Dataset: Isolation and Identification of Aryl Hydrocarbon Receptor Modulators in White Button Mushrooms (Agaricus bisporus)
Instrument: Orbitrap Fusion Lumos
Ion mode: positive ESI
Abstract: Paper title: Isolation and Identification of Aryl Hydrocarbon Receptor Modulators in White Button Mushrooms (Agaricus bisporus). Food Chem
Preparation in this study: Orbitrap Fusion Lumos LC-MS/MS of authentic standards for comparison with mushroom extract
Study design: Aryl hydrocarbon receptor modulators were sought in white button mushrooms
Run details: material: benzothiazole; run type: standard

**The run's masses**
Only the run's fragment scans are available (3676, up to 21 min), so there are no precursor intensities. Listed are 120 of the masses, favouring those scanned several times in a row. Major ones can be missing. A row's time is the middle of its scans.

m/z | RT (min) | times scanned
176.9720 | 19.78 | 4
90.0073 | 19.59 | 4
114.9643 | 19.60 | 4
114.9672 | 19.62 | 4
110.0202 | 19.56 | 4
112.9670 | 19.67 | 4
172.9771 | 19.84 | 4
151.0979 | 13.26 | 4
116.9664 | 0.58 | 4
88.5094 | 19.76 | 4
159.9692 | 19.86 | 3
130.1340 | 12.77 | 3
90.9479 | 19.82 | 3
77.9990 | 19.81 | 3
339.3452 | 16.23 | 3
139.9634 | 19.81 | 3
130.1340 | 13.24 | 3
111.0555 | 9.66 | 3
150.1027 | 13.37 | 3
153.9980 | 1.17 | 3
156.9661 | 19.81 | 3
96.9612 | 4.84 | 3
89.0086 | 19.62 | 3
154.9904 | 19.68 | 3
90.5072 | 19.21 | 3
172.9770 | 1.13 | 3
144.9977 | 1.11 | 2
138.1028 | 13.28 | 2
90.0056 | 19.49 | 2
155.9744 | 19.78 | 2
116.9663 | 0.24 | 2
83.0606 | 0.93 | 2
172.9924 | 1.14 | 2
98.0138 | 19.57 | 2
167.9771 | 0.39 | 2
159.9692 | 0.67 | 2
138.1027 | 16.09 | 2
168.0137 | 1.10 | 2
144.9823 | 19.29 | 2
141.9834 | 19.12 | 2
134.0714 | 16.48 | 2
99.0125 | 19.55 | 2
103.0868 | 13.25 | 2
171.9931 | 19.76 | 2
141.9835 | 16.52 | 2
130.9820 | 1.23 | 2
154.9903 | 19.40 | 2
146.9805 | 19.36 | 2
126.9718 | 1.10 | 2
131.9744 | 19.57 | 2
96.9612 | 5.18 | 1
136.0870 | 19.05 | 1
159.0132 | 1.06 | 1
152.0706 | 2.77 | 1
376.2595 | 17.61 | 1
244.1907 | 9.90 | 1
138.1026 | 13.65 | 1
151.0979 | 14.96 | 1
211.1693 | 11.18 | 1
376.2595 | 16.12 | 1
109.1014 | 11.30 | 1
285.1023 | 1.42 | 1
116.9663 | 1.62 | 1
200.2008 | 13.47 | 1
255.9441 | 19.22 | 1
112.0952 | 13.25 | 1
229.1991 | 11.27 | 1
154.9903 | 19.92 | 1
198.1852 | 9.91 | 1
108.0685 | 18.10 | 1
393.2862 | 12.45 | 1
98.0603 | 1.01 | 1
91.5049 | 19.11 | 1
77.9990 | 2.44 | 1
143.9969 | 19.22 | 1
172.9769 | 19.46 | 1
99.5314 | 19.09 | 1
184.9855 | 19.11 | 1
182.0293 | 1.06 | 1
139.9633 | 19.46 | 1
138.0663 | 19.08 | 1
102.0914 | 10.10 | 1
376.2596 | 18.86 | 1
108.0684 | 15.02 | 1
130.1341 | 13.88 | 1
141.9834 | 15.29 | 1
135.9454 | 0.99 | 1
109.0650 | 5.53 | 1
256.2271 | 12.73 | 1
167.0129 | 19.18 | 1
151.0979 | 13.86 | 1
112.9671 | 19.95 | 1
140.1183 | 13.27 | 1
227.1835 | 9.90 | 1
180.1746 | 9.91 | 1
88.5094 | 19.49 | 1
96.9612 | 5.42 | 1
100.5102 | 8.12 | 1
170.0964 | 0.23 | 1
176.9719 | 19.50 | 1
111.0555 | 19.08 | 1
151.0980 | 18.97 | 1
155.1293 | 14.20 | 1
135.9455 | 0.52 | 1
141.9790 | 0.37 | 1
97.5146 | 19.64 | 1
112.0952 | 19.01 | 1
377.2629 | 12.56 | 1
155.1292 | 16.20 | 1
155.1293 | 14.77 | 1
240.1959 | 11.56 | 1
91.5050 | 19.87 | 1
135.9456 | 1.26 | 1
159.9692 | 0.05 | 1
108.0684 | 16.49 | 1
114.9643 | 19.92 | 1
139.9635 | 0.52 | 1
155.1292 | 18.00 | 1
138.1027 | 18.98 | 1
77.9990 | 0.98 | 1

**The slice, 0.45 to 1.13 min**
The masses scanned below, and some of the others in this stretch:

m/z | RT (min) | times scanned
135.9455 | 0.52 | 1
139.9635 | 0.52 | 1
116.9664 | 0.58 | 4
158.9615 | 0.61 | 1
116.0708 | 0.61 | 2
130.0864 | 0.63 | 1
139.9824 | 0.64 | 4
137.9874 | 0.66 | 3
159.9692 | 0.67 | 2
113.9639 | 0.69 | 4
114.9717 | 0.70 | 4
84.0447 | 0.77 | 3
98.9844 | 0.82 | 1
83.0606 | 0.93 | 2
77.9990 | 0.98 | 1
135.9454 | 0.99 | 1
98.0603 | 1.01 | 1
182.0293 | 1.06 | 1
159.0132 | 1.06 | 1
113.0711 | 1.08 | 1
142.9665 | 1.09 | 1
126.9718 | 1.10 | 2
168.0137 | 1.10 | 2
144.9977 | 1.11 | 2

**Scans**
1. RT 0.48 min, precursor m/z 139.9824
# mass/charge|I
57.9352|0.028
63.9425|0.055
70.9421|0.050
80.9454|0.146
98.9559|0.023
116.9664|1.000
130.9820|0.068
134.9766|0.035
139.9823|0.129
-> Likely inorganic or metal-containing ion.

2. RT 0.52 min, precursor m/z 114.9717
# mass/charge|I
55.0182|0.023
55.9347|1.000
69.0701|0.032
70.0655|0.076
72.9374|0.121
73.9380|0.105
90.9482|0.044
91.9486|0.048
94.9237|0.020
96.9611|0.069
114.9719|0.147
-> Likely inorganic or metal-containing ion.

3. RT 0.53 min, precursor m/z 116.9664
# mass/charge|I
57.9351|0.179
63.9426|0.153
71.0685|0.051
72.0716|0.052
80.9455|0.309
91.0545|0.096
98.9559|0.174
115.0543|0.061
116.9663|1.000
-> Likely inorganic or metal-containing ion.

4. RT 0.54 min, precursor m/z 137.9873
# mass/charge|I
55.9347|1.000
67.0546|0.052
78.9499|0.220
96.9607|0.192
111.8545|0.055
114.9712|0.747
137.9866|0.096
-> Likely inorganic or metal-containing ion.

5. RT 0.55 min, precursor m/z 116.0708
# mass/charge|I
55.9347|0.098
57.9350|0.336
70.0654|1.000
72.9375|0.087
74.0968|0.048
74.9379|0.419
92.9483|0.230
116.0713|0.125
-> Likely Proline, O=C(O)C1CCCN1 (C5H9NO2, [M+H]+). Likely class: Carboxylic acids and derivatives. A better scan would help confirm this.
Fragment ions: 70.0654 C4H8N+ pyrrolinium (proline/pyrrolidine immonium) | 116.0713 C5H10NO2+ (precursor)
Possible structures for C5H9NO2 [M+H]+ (probability): Proline, O=C(O)C1CCCN1 0.76 | other 0.24

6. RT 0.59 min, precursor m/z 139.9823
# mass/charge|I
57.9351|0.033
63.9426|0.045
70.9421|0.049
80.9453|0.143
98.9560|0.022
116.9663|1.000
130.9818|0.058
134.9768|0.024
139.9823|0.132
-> Likely inorganic or metal-containing ion.

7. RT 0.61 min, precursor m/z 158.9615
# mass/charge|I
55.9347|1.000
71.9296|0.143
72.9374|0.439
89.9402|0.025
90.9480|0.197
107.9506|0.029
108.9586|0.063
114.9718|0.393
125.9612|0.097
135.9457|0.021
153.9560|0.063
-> Likely salt cluster ion.

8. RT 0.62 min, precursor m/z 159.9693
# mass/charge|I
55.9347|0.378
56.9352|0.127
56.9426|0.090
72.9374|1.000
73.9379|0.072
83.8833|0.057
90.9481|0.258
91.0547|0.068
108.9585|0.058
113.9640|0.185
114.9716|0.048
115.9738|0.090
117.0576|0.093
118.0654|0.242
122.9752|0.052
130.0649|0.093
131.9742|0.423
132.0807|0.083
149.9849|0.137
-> Likely inorganic or metal-containing ion.

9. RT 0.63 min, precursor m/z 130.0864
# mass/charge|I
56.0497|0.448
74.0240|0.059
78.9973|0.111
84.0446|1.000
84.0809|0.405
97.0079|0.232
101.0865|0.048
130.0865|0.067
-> Composition C6H12NO2+; not identified further.
Fragment ions: 56.0497 C3H6N+ | 74.0240 C2H4NO2+ | 84.0446 C4H6NO+ | 84.0809 C5H10N+ | 130.0865 C6H12NO2+ (precursor)

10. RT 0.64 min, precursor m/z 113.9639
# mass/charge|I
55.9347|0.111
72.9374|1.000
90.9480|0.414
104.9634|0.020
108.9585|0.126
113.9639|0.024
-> Reads as iron adduct ion (FeC2H4NO+).

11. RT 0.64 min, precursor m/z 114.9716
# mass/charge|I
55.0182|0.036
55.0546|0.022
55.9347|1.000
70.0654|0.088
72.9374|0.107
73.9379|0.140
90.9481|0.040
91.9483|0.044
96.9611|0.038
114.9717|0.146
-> Likely inorganic or metal-containing ion.

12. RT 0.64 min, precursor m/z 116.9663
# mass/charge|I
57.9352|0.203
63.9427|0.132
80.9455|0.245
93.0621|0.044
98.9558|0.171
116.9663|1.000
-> Likely inorganic or metal-containing ion.

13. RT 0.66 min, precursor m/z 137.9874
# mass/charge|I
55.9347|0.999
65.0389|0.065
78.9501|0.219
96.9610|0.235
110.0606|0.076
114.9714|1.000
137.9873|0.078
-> Likely inorganic or metal-containing ion.

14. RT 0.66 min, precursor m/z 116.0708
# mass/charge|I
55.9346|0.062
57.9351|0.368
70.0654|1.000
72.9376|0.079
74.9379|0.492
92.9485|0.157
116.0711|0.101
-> [M+H]+ of C5H9NO2; best candidate, uncertain: Proline, O=C(O)C1CCCN1.

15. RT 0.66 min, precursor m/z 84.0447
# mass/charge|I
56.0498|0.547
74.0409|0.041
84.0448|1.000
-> Ion formula probably C4H6NO+. A better scan would help confirm this.
Fragment ions: 56.0498 C3H6N+ | 84.0448 C4H6NO+ (precursor)

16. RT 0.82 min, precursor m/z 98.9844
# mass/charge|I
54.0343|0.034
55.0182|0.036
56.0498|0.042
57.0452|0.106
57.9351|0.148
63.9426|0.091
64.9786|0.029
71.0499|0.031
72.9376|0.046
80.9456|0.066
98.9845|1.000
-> Likely inorganic or metal-containing ion. A better scan would help confirm this.

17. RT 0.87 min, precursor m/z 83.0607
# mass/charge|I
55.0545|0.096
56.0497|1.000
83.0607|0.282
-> Ion C4H7N2+, likely [M+H]+ of C4H6N2; structure open. A better scan would help confirm this.
Fragment ions: 56.0497 C3H6N+ | 83.0607 C4H7N2+ (precursor)
Possible structures for C4H6N2 [M+H]+ (probability): Fomepizole, Cc1cn[nH]c1 0.31 | 1-Methylimidazole, Cn1ccnc1 0.05 | 4-methylimidazole, Cc1cnc[nH]1 0.03 | other 0.61

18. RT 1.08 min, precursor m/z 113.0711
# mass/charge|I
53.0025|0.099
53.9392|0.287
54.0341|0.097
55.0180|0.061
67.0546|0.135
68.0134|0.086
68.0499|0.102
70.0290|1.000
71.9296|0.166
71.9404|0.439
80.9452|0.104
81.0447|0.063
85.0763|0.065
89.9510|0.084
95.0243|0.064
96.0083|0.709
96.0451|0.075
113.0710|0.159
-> Ion formula probably C5H9N2O+.

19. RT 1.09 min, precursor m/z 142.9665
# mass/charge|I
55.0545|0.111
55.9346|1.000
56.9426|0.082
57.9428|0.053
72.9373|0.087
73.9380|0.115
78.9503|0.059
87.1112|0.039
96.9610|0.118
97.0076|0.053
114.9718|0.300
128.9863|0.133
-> Likely inorganic or metal-containing ion.

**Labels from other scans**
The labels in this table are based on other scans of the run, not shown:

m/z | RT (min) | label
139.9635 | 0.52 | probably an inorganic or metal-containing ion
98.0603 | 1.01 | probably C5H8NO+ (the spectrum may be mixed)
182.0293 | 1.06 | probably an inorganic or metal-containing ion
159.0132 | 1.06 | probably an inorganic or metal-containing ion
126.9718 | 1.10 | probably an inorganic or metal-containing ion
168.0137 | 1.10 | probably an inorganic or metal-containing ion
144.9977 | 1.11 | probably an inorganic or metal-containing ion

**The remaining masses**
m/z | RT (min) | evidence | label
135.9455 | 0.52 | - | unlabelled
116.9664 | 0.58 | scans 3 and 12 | probably an inorganic or metal-containing ion
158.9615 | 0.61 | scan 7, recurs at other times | probably a salt cluster ion (perhaps background, or a peak's tail)
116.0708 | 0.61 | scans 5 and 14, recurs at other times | likely Proline, C5H9NO2 [M+H]+ (perhaps background, or a peak's tail)
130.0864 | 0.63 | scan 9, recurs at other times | C6H12NO2+ (perhaps background, or a peak's tail)
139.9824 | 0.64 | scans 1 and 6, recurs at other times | probably an inorganic or metal-containing ion (perhaps background, or a peak's tail)
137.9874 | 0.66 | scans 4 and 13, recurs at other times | probably an inorganic or metal-containing ion (perhaps background, or a peak's tail)
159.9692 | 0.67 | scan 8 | probably an inorganic or metal-containing ion
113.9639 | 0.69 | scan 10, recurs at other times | probably an iron adduct ion (perhaps background, or a peak's tail)
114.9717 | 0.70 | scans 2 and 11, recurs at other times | probably an inorganic or metal-containing ion (perhaps background, or a peak's tail)
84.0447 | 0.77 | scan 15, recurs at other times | tentatively C4H6NO+ (perhaps background, or a peak's tail)
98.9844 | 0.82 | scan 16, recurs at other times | probably an inorganic or metal-containing ion (perhaps background, or a peak's tail)
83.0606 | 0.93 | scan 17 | probably C4H6N2 [M+H]+
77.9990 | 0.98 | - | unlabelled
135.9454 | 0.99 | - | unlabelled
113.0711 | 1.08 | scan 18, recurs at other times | tentatively C5H9N2O+ (perhaps background, or a peak's tail)
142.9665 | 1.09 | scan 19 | probably an inorganic or metal-containing ion